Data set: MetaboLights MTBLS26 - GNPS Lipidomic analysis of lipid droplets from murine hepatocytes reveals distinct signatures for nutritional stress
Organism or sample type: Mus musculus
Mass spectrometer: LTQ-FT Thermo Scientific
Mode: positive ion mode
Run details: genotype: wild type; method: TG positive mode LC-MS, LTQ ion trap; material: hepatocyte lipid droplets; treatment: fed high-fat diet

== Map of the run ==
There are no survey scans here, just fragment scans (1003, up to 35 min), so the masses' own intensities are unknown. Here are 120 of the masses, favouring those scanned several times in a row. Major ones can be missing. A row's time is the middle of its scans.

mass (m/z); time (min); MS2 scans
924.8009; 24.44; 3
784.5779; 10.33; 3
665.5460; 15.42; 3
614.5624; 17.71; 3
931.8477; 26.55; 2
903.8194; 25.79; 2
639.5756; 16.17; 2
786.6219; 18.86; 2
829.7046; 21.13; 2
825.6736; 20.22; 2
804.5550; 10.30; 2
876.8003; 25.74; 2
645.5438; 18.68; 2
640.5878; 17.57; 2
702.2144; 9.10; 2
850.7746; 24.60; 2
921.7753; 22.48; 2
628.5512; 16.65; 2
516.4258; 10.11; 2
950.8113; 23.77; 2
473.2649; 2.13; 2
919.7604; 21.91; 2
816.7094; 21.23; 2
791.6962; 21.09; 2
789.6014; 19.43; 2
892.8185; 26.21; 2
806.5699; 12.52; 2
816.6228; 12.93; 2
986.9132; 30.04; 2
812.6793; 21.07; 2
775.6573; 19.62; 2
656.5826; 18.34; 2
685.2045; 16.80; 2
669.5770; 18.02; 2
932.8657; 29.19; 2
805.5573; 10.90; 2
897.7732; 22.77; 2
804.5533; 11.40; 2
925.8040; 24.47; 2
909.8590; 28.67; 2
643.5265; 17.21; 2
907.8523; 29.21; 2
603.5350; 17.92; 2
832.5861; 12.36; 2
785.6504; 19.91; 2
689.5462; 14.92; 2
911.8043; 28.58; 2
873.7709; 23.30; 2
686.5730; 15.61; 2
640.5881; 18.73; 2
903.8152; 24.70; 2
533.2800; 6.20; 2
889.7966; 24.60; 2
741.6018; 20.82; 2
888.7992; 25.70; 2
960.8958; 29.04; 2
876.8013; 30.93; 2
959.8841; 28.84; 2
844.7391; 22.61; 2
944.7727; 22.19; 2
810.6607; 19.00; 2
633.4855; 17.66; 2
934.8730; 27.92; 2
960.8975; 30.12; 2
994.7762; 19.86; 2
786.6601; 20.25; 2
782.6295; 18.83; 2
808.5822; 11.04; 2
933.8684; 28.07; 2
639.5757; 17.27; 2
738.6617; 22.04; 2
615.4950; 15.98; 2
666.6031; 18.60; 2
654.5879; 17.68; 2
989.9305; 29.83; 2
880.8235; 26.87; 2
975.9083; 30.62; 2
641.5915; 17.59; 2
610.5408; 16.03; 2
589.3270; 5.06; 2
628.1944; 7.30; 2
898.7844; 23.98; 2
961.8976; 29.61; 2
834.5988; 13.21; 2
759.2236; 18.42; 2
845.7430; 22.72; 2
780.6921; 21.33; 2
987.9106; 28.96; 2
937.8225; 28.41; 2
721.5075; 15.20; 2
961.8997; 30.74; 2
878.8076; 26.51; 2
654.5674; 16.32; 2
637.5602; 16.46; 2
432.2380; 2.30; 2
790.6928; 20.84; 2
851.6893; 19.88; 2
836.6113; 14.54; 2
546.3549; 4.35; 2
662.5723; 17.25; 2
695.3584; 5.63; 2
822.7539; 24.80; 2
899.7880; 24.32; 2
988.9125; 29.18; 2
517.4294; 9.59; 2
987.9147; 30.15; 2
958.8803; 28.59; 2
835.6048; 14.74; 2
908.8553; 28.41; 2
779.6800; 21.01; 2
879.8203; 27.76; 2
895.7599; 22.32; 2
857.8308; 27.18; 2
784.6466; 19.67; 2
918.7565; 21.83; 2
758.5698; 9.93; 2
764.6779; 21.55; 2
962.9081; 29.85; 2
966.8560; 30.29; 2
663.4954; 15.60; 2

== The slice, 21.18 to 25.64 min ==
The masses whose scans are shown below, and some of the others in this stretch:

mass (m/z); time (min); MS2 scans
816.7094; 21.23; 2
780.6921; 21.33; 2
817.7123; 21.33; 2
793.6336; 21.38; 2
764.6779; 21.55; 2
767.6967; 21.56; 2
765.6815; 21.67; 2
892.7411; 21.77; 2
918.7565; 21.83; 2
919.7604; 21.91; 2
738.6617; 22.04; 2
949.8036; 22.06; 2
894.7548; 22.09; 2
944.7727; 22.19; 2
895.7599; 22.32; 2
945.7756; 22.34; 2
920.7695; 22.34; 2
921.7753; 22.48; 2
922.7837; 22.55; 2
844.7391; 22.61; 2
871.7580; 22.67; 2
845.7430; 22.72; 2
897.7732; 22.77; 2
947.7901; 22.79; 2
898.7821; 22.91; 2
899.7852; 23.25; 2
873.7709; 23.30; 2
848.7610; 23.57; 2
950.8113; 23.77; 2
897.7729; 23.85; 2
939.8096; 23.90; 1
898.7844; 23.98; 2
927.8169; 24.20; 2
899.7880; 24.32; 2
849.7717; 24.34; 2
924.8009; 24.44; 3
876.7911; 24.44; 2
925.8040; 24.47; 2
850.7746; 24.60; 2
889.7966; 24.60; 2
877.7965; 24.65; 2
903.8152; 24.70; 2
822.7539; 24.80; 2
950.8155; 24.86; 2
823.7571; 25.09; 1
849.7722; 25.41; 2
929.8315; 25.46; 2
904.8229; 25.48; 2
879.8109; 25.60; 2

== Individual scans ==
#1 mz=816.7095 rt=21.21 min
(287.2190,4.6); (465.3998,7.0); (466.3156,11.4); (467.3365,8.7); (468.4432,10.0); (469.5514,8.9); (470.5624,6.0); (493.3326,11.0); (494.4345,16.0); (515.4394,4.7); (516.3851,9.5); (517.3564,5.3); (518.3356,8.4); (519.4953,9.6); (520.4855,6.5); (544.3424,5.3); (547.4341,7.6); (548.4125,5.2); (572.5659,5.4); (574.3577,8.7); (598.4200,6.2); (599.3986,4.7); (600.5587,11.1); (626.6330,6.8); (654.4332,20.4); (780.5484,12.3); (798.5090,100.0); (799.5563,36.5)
Tentative composition C51H94NO6+. This scan alone may not settle the call. Much of the strong signal is not assigned to this ion.

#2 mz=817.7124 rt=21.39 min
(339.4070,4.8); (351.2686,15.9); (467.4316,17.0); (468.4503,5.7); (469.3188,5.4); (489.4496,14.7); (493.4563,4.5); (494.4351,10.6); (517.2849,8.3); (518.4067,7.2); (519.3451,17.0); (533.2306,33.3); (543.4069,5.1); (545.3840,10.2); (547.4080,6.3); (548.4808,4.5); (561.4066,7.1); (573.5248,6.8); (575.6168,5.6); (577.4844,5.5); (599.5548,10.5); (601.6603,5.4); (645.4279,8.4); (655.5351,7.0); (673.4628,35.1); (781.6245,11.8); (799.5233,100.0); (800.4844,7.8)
Tentative composition C51H94NO6+. What was isolated is the M+1 isotope of that ion.

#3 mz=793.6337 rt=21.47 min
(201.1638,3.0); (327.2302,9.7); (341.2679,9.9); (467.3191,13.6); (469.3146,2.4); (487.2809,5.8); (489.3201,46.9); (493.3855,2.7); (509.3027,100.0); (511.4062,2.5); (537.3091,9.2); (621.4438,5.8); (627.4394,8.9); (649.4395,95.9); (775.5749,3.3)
Tentative composition C49H86NaO6+. Another ion of the same compound would help confirm this. Much of the strong signal is not assigned to this ion.

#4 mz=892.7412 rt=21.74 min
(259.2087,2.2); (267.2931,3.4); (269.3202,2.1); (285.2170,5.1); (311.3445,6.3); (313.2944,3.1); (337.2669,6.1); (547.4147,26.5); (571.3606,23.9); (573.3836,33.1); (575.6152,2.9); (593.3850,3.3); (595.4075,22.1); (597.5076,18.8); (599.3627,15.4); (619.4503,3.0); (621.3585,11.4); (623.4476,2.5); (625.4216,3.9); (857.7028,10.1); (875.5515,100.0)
Tentative composition C57H98NO6+. Much of the strong signal is not assigned to this ion.

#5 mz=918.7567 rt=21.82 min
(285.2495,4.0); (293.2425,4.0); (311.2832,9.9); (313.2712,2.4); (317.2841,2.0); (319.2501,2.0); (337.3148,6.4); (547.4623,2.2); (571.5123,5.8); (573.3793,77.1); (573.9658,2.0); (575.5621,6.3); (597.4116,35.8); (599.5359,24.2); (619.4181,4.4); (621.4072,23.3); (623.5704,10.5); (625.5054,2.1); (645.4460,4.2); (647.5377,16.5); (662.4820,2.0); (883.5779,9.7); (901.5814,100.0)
Tentative composition C59H100NO6+. Much of the strong signal is not assigned to this ion.

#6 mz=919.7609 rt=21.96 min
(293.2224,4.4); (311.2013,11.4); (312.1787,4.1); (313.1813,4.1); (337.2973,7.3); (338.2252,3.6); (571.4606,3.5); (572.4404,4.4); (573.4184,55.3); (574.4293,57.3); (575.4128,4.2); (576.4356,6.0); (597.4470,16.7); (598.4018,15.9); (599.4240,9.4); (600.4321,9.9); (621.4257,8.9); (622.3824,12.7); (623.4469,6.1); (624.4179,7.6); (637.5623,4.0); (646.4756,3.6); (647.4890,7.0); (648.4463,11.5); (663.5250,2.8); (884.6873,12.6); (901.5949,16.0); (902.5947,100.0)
Tentative composition C59H100NO6+. What was isolated is the M+1 isotope of that ion.

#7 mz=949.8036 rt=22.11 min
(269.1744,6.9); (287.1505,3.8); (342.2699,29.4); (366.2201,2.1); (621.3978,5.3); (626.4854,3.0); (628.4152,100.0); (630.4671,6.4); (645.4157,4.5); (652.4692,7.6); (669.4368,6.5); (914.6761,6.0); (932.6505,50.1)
Tentative composition C61H106NO6+. What was isolated is the M+1 isotope of that ion.

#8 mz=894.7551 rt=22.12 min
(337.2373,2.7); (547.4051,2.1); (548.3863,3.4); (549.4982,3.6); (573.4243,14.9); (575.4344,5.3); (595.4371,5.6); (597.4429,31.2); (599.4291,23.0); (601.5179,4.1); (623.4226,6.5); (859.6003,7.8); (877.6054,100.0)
Tentative composition C57H100NO6+. This scan alone may not settle the call. Much of the strong signal is not assigned to this ion.

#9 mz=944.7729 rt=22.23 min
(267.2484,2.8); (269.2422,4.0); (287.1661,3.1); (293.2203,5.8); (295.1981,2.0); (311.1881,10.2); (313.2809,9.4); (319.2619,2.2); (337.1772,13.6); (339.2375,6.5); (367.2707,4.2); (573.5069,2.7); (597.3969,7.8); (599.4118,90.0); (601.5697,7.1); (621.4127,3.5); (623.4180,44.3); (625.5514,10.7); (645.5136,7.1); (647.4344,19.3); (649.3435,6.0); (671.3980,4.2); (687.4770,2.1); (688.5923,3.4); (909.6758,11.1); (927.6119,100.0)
Tentative composition C61H102NO6+. This scan alone may not settle the call. Much of the strong signal is not assigned to this ion.

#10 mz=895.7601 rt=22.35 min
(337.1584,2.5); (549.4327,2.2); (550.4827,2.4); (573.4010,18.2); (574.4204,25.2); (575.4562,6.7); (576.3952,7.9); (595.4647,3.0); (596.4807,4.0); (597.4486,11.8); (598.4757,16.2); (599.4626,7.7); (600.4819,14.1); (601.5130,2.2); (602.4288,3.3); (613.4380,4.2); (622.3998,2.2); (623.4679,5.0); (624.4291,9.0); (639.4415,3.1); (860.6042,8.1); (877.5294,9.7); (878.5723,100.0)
Tentative composition C57H100NO6+. What was isolated is the M+1 isotope of that ion.

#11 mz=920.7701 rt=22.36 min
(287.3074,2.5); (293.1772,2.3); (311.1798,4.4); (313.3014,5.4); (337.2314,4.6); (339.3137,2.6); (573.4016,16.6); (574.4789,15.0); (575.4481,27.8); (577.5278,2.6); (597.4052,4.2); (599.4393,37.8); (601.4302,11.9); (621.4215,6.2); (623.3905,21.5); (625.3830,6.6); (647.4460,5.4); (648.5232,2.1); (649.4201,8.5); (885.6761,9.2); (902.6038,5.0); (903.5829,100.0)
Tentative composition C59H102NO6+. Much of the strong signal is not assigned to this ion.

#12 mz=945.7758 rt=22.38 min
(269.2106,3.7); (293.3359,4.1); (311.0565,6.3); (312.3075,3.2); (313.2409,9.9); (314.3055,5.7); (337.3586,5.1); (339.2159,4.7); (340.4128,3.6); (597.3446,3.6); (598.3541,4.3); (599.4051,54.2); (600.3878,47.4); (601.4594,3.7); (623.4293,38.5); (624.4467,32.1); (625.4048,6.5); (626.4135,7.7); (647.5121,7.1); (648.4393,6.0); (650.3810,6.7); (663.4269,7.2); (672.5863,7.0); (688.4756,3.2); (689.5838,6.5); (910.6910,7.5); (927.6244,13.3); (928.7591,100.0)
Tentative composition C61H102NO6+. What was isolated is the M+1 isotope of that ion.

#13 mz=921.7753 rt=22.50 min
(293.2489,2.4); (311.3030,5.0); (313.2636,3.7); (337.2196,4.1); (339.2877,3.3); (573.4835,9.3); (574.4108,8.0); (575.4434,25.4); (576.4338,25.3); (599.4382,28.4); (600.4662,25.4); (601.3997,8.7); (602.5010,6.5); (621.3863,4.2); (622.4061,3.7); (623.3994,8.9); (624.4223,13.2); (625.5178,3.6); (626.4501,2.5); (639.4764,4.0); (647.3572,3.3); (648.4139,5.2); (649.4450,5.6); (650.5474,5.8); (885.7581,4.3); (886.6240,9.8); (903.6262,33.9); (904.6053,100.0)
Tentative composition C59H102NO6+. What was isolated is the M+1 isotope of that ion.

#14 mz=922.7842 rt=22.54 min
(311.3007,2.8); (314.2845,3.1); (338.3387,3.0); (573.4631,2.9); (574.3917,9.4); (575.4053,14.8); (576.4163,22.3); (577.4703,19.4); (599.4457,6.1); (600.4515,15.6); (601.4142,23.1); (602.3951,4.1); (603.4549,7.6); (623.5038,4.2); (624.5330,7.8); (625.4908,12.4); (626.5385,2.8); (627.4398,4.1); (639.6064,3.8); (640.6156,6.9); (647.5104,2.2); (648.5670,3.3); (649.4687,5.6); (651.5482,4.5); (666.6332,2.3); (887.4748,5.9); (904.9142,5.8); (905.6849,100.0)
Tentative composition C59H104NO6+. Much of the strong signal is not assigned to this ion.

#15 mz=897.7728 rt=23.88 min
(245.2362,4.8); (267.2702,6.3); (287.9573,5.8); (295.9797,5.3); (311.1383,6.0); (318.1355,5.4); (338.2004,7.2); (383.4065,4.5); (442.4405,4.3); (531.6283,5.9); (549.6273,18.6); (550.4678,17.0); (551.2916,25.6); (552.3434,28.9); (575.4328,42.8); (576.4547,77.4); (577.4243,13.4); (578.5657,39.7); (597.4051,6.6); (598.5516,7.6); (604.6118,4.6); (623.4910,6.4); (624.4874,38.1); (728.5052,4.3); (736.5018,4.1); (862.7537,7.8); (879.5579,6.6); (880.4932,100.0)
Tentative composition C57H102NO6+. What was isolated is the M+1 isotope of that ion.

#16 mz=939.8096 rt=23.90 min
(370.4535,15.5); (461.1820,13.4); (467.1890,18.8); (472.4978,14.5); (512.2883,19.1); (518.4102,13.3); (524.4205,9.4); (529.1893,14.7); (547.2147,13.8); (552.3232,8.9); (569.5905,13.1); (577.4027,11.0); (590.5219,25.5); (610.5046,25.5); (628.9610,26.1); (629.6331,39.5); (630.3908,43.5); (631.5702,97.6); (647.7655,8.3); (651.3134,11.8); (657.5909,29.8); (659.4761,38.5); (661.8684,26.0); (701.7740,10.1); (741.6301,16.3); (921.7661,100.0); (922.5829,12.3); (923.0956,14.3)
Tentative composition C59H107N2O6+. Another ion of the same compound would help confirm this.

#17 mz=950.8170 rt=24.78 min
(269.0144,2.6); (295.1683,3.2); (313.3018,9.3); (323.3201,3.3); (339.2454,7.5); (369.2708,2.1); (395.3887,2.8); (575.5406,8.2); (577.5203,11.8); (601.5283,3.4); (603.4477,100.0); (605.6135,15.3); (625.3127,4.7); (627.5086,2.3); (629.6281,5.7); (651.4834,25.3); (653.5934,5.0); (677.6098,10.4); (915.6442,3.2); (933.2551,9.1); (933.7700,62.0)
Tentative composition C61H108NO6+. Confidence 0.74.
Peak formulas, by exact mass:
- 575.5406 C38H71O3+
- 577.5203 C37H69O4+
- 629.6281 C43H81O2+
- 677.6098 C43H81O5+

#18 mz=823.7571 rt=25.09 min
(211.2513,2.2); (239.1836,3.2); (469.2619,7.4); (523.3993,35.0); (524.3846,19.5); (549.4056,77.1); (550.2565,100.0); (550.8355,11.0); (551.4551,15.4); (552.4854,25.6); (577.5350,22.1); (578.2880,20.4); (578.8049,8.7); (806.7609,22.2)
Tentative composition C51H100NO6+. What was isolated is the M+1 isotope of that ion.

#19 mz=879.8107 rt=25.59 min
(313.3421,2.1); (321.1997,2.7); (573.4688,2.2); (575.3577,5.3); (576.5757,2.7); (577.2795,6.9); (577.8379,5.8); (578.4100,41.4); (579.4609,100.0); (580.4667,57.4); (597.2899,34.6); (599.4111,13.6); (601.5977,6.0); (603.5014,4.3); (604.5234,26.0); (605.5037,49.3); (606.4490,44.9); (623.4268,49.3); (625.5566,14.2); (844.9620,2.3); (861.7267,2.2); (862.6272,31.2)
Tentative composition C54H107N2O6+. Another ion of the same compound would help confirm this. Much of the strong signal is not assigned to this ion.

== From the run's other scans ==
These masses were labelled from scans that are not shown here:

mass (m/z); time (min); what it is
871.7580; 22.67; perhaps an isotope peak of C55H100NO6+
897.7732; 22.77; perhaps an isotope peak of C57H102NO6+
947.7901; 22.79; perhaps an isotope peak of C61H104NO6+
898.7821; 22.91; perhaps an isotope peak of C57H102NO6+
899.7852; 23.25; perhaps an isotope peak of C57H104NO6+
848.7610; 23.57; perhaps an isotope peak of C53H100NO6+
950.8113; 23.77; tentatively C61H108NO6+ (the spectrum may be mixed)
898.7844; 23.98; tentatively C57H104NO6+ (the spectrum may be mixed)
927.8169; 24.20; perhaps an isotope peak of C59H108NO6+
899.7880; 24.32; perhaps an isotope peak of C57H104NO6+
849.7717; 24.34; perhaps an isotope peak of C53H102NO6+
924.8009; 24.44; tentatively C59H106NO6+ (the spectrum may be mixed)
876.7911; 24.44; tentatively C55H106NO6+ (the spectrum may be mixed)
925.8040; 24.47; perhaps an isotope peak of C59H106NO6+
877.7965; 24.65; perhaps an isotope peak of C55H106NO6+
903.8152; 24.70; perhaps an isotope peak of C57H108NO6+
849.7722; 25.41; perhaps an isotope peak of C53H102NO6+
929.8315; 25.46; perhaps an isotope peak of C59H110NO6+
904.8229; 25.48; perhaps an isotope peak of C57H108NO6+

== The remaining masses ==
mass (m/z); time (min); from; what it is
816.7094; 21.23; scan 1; tentatively C51H94NO6+ (the spectrum may be mixed)
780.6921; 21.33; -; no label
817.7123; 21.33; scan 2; perhaps an isotope peak of C51H94NO6+
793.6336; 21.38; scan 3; tentatively C49H86NaO6+ (the spectrum may be mixed)
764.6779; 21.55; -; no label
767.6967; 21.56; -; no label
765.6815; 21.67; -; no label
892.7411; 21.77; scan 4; tentatively C57H98NO6+ (the spectrum may be mixed)
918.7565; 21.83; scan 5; tentatively C59H100NO6+ (the spectrum may be mixed)
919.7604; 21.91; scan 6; perhaps an isotope peak of C59H100NO6+
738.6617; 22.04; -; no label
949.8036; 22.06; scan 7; perhaps an isotope peak of C61H106NO6+
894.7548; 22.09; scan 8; tentatively C57H100NO6+ (the spectrum may be mixed)
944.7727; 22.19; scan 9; tentatively C61H102NO6+ (the spectrum may be mixed)
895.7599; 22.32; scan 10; perhaps an isotope peak of C57H100NO6+
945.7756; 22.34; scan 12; perhaps an isotope peak of C61H102NO6+
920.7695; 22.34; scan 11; tentatively C59H102NO6+ (the spectrum may be mixed)
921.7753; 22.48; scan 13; perhaps an isotope peak of C59H102NO6+
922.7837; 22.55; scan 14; tentatively C59H104NO6+ (the spectrum may be mixed)
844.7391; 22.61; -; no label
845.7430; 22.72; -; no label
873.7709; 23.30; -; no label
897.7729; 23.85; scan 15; perhaps an isotope peak of C57H102NO6+
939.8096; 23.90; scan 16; tentatively C59H107N2O6+
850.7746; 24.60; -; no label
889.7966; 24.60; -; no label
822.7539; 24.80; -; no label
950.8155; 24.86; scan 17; tentatively C61H108NO6+
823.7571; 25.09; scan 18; perhaps an isotope peak of C51H100NO6+
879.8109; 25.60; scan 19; tentatively C54H107N2O6+ (the spectrum may be mixed)